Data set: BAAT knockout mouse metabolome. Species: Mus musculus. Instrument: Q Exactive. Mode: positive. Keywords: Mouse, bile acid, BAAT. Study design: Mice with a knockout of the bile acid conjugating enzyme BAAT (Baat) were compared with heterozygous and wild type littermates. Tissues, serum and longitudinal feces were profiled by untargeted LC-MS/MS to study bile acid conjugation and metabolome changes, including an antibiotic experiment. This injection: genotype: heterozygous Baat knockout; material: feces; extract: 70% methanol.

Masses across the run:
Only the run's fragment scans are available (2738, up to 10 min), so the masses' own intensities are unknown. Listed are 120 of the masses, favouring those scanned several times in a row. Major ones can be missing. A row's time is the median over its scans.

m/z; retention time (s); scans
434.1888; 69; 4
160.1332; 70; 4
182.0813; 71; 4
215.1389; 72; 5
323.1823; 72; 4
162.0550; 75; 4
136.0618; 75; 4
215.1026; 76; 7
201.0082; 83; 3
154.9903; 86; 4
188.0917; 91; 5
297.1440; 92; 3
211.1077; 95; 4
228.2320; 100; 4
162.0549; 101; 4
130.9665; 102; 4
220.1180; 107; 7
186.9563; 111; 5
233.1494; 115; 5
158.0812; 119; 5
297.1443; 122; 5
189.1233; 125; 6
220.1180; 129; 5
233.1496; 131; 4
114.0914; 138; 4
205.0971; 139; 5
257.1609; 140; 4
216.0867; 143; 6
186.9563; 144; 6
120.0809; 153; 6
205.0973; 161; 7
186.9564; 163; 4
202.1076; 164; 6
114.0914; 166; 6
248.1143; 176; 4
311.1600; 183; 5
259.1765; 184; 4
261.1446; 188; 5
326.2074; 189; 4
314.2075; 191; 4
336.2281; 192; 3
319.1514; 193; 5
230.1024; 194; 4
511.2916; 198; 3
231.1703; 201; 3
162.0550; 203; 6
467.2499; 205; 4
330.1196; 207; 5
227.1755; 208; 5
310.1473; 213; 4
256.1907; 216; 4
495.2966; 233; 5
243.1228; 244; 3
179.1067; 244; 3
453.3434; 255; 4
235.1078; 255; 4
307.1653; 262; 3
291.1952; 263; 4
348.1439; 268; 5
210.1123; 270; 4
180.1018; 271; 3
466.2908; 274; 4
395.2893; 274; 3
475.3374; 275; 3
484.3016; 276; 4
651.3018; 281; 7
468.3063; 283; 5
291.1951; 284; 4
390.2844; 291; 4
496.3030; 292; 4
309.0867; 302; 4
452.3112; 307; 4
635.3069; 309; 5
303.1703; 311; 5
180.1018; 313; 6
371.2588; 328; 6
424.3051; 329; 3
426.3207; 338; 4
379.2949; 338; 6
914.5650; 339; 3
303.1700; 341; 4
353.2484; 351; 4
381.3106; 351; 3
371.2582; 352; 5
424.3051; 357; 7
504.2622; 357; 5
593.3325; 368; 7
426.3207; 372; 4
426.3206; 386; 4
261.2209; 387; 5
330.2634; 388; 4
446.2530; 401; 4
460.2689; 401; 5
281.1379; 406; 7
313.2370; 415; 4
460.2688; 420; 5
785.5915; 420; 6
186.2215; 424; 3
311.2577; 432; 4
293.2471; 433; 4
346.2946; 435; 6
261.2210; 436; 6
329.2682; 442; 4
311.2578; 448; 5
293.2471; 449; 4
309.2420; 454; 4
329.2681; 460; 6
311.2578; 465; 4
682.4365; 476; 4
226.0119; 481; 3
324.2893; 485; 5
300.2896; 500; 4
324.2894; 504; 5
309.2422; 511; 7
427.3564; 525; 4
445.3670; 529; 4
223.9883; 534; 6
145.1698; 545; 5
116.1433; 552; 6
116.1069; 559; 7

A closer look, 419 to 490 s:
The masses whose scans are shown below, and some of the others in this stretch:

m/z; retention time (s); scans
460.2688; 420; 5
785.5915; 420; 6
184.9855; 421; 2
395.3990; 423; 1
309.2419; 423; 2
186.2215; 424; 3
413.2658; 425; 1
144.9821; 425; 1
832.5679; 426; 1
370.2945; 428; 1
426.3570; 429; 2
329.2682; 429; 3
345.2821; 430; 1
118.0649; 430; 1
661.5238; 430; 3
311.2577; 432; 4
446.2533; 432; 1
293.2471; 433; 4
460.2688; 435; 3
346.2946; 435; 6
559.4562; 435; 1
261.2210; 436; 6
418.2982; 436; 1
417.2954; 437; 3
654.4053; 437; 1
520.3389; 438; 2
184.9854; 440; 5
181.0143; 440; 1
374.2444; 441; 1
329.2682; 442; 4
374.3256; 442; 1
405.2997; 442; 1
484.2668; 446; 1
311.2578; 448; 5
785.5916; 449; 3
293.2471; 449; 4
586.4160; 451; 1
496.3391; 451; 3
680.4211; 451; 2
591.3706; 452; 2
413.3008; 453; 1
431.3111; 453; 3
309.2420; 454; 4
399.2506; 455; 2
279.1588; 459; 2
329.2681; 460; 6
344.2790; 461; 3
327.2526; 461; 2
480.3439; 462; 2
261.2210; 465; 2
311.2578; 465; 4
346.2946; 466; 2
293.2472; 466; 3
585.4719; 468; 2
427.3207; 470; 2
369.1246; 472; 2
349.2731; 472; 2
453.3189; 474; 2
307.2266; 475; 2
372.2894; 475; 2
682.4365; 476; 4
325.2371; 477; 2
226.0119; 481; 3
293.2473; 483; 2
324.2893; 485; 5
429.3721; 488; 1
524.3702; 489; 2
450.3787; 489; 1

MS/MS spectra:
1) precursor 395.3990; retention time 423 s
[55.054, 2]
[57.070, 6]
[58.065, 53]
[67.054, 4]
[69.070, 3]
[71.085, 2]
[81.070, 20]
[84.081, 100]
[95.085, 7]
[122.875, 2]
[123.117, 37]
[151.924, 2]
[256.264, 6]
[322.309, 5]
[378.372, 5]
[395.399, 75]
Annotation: Likely N-(2,2,6,6-tetramethylpiperidin-4-yl)hexadecanamide, CCCCCCCCCCCCCCCC(=O)NC1CC(C)(C)NC(C)(C)C1 or a close isomer (C25H50N2O, [M+H]+). (p = 0.71) Likely class: Fatty Acyls.

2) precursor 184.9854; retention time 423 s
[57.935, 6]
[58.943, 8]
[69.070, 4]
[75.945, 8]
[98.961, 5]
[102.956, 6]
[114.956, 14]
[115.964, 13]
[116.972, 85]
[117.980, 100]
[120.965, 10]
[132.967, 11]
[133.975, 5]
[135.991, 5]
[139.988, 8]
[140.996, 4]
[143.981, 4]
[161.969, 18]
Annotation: Reads as inorganic or metal-containing ion. (p = 0.80)

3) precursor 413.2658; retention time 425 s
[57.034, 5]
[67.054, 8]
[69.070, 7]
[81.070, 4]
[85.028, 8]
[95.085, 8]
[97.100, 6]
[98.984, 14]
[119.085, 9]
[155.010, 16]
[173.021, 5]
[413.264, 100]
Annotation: Best ion formula, uncertain: C24H38NaO4+. A better scan would help confirm this. (p = 0.69).
Candidates for C24H38O4 [M+Na]+, with the chance of each:
- 3a,7k-chenodeoxy-cholic-acid, CC(CCC(=O)O)C1CCC2C3C(=O)CC4CC(O)CCC4(C)C3CCC12C: 0.21
- 12-Ketolithocholic acid, CC(CCC(=O)O)C1CCC2C3CCC4CC(O)CCC4(C)C3CC(=O)C12C: 0.04
- not listed: 0.75

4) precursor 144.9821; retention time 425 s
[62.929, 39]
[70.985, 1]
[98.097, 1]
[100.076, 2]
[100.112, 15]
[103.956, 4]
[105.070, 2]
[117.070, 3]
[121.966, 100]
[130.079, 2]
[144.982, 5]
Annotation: Reads as inorganic or metal-containing ion. (p = 0.80)

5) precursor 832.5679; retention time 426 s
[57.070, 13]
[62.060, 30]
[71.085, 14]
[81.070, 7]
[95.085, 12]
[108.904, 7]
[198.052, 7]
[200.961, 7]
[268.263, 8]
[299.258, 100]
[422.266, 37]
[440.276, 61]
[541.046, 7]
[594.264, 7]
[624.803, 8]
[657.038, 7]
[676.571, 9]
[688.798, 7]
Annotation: Fragments with one fitting formula: 95.085 C7H11+, 81.070 C6H9+, 71.085 C5H11+, 62.060 C2H8NO+, 57.070 C4H9+.

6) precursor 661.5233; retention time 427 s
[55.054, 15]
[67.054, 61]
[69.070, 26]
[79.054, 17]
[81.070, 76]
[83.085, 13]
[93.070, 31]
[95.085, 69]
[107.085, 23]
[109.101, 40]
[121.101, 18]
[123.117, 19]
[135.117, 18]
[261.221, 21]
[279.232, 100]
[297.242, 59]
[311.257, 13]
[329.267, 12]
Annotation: Best ion formula, uncertain: C37H73O9+. This ion alone may not settle the call. (p = 0.77)

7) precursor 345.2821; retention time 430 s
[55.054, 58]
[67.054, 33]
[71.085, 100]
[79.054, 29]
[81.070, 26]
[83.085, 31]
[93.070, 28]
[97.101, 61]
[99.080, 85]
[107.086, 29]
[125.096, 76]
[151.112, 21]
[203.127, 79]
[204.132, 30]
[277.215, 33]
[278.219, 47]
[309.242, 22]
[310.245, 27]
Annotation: Precursor loses H2O + NH3 to 310.245. Best ion formula, uncertain: C19H38NO4+. The selected precursor is its M+1 isotope peak. (p = 0.70)

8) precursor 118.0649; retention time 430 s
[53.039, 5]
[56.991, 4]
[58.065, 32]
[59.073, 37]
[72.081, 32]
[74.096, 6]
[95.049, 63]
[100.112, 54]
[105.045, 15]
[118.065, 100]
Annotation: Ion formula C8H8N+; adduct and structure open.

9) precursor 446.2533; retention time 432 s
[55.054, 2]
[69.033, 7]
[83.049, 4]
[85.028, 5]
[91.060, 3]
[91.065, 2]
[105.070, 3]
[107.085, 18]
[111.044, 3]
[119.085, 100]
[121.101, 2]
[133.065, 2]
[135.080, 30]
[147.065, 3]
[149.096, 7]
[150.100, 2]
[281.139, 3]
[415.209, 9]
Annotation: Assigned product ions: 149.096 C10H13O+, 135.080 C9H11O+, 119.085 C9H11+, 107.085 C8H11+, 85.028 C4H5O2+, 69.033 C4H5O+. Ion C25H36NO6+, likely [M+NH4]+ of C25H32O6; structure open. (p = 0.88).
Candidates for C25H32O6 [M+NH4]+, with the chance of each:
- Cc1ccc(C2OC(C(O)CO)C3OC(c4ccc(C)c(C)c4)OC(C)C3O2)cc1C: 0.13
- Cc1ccc(C2OC3COC(c4ccc(C(C)C)cc4)OC3C(C(O)CO)O2)cc1C: 0.09
- Cc1ccc(C2OCC3OC(c4ccc(C(C)C)cc4)OC(C(O)CO)C3O2)cc1C: 0.05
- not listed: 0.73

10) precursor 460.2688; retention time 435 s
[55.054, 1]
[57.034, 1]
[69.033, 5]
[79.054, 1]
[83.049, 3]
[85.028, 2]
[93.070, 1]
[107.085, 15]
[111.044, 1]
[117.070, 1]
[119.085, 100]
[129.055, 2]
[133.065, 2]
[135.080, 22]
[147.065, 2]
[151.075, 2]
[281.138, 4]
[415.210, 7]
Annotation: Best ion formula, uncertain: C26H38NO6+. A better scan would help confirm this. (p = 0.82)

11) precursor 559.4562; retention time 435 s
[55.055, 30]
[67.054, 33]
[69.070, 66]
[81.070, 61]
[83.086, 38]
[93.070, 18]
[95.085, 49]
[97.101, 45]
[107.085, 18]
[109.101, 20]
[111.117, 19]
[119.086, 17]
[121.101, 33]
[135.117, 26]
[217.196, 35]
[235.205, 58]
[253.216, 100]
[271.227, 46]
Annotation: Fragments with one fitting formula: 97.101 C7H13+, 95.085 C7H11+, 83.086 C6H11+, 81.070 C6H9+, 69.070 C5H9+. Formula candidates: C32H63O7+, score 0.89. The first would be C32H62O7 as [M+H]+.

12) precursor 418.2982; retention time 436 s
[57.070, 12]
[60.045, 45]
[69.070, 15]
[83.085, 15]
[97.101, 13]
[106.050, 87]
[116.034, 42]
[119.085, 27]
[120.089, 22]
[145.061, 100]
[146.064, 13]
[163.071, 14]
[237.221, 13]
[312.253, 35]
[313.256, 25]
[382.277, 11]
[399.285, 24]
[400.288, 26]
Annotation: Precursor loses H2O to 400.288, 2 H2O to 382.277. Best ion formula, uncertain: C21H41N2O6+. The selected precursor is its M+1 isotope peak. (p = 0.64)

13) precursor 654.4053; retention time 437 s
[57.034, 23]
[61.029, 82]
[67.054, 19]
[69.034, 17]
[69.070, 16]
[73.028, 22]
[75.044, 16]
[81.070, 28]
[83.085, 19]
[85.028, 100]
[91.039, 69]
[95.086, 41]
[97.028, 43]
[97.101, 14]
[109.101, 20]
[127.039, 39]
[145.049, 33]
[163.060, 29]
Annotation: Fragment formulas: 97.028 C5H5O2+, 91.039 C3H7O3+, 85.028 C4H5O2+, 61.029 C2H5O2+. Best ion formula, uncertain: C31H60NO13+. (p = 0.54).
Candidates for C31H56O13 [M+NH4]+, with the chance of each:
- COC(=O)CCCCCCCC=CCCCCCCC(C)OC1OC(CO)C(O)C(O)C1OC1OC(CO)C(O)C(O)C1O: 0.11
- not listed: 0.89

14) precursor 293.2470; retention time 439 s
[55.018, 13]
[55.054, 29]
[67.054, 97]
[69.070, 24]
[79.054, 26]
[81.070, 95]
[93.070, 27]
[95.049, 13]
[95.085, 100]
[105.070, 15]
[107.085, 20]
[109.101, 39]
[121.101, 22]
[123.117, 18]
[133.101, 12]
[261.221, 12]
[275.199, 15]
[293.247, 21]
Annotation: Precursor loses CH4O to 261.221. A weak lead: FA 18:3 methyl ester, C19H32O2, [M+H]+. (p = 0.58)

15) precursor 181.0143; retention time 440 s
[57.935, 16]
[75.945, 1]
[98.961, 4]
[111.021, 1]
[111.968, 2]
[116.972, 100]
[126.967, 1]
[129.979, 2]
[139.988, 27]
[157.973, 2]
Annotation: Reads as inorganic or metal-containing ion. (p = 0.80)

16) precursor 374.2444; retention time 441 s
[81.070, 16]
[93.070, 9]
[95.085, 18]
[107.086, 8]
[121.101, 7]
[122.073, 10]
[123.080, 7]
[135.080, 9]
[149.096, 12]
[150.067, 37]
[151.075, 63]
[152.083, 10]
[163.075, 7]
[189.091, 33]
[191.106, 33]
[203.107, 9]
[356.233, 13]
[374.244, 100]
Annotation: Precursor loses H2O to 356.233. Fragments with one fitting formula: 149.096 C10H13O+, 135.080 C9H11O+, 95.085 C7H11+, 93.070 C7H9+, 81.070 C6H9+. Formula candidates: C21H32N3O3+, score 0.59. The first would be C21H31N3O3 as [M+H]+.

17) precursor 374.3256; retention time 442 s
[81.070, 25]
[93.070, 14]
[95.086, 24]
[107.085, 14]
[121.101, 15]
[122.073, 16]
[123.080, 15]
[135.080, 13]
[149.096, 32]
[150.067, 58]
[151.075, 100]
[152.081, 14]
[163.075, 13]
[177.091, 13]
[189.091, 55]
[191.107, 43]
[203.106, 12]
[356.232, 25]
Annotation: Best ion formula, uncertain: C21H44NO4+. (p = 0.88) Likely class: Carboxylic acids and derivatives. A better scan would help confirm this.

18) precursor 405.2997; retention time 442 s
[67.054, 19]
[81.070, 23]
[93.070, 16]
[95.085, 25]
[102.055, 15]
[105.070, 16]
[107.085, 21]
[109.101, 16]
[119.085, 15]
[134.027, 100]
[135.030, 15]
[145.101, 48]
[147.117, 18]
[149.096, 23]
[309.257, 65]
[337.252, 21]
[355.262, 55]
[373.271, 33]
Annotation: Ion formula C25H41O4+; adduct and structure open. (p = 0.99) Likely class: Steroids and steroid derivatives.

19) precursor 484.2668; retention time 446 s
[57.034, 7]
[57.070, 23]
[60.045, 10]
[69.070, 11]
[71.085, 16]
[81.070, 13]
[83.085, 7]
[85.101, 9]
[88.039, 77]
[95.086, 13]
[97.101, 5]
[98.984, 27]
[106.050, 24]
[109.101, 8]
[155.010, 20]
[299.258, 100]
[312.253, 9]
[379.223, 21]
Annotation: A weak lead: LPS 15:0, C21H42NO9P, [M+H]+. (p = 0.60)

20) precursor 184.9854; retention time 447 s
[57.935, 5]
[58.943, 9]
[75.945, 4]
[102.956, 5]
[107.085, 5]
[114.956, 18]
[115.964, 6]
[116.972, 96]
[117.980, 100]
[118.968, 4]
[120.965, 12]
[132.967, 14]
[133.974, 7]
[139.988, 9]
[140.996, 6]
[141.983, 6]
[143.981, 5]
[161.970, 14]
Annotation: Reads as inorganic or metal-containing ion. (p = 0.80)

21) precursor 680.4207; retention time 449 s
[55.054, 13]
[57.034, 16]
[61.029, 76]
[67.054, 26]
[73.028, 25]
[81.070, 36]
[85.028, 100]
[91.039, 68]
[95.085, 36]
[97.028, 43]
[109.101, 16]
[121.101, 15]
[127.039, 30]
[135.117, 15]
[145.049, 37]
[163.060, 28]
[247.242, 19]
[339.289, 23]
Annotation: Best ion formula, uncertain: C33H62NO13+.

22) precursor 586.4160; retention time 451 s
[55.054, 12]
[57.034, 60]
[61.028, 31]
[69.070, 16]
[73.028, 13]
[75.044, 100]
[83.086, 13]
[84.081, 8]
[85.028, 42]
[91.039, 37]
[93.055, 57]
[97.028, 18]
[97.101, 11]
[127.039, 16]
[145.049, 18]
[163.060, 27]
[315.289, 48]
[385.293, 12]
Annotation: Best ion formula, uncertain: C28H60NO11+. (p = 0.69)

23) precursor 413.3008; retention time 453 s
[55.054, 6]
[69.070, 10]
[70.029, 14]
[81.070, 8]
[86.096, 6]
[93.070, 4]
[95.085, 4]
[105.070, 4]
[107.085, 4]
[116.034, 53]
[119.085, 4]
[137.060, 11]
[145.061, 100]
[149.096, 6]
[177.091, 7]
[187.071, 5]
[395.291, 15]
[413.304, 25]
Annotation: Ion formula C22H41N2O5+; adduct and structure open. (p = 0.99) Likely class: Carboxylic acids and derivatives.

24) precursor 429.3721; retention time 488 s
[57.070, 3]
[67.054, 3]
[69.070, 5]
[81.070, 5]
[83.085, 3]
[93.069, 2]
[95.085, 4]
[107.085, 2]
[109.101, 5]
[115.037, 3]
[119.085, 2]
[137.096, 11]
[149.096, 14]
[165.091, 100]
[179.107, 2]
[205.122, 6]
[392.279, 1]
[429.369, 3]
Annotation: Peaks explained: 205.122 C13H17O2+, 165.091 C10H13O2+, 149.096 C10H13O+, 137.096 C9H13O+, 109.101 C8H13+, 69.070 C5H9+. Ion formula C29H49O2+; adduct and structure open. (p = 0.96) Likely class: Prenol lipids.

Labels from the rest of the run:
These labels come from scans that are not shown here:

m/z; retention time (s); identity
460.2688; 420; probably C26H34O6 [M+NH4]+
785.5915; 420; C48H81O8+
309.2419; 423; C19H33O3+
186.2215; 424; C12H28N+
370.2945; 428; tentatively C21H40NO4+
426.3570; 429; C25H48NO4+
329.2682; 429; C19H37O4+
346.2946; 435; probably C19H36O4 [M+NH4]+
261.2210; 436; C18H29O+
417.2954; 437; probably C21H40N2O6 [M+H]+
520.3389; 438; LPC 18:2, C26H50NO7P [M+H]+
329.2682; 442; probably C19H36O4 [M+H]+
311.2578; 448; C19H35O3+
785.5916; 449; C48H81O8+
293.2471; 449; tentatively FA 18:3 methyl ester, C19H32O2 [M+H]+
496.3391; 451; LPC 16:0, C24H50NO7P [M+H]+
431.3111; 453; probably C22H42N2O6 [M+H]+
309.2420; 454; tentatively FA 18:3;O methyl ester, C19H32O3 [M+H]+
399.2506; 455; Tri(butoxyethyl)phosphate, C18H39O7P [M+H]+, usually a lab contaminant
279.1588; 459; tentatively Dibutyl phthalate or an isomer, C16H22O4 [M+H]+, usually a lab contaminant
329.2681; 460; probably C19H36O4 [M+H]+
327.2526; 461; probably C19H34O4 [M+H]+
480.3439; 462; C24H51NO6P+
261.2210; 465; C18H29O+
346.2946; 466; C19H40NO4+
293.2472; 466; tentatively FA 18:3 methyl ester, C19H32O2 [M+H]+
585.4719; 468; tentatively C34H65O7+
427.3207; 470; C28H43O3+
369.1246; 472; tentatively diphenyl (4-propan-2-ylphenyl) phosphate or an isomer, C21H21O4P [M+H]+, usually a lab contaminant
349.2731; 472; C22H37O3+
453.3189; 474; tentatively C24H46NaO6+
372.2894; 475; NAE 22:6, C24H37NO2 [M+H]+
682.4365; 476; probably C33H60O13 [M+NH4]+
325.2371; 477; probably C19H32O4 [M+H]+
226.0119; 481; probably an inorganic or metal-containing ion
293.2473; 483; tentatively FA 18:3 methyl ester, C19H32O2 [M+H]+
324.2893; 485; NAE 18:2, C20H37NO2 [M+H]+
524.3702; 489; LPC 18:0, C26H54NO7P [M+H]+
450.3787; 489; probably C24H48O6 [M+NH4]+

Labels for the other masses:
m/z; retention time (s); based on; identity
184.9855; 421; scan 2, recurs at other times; probably an inorganic or metal-containing ion (perhaps background, or a peak's tail)
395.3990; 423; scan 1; likely N-(2,2,6,6-tetramethylpiperidin-4-yl)hexadecanamide or an isomer, C25H50N2O [M+H]+, usually a lab contaminant
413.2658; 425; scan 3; tentatively C24H38NaO4+
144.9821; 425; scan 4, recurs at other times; probably an inorganic or metal-containing ion (perhaps background, or a peak's tail)
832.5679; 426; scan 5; not assigned
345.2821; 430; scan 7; perhaps an isotope peak of C19H38NO4+
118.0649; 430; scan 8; probably C8H8N+
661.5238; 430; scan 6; tentatively C37H73O9+
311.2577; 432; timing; probably [M+H-H2O]+ of the molecule that gives 346.2946 (C19H36O4)
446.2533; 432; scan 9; probably C25H32O6 [M+NH4]+
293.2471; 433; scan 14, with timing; tentatively FA 18:3 methyl ester, C19H32O2 [M+H]+, though it may just be [M+H-2H2O]+ of the molecule that gives 346.2946 (C19H36O4)
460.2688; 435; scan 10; tentatively C26H38NO6+
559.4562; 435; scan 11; not assigned
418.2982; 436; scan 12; perhaps an isotope peak of C21H41N2O6+
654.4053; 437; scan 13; tentatively C31H60NO13+
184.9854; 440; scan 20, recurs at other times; probably an inorganic or metal-containing ion (perhaps background, or a peak's tail)
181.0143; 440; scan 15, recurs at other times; probably an inorganic or metal-containing ion (perhaps background, or a peak's tail)
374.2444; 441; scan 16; not assigned
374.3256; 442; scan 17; tentatively C21H44NO4+
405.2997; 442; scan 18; C25H41O4+
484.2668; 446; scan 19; tentatively LPS 15:0, C21H42NO9P [M+H]+
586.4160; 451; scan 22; tentatively C28H60NO11+
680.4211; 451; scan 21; tentatively C33H62NO13+
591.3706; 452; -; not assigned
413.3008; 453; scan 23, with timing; probably [M+H-H2O]+ of the molecule that gives 431.3111 (C22H42N2O6)
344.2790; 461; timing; probably [M+NH4]+ of the molecule that gives 327.2526 (C19H34O4)
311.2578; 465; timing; probably [M+H-H2O]+ of the molecule that gives 329.2681 (C19H36O4)
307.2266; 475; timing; probably [M+H-H2O]+ of the molecule that gives 325.2371 (C19H32O4)
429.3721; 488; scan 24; C29H49O2+

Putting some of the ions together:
- At 435 s, 2 masses probably come from one molecule, C19H36O4: 346.2946 [M+NH4]+ and 311.2577 [M+H-H2O]+.
- At 453 s, 2 masses probably come from one molecule, C22H42N2O6: 431.3111 [M+H]+ and 413.3008 [M+H-H2O]+.
- At 460 s, 2 masses probably come from one molecule, C19H36O4: 329.2681 [M+H]+ and 311.2578 [M+H-H2O]+.
- At 461 s, 2 masses probably come from one molecule, C19H34O4: 327.2526 [M+H]+ and 344.2790 [M+NH4]+.
- At 477 s, 2 masses probably come from one molecule, C19H32O4: 325.2371 [M+H]+ and 307.2266 [M+H-H2O]+.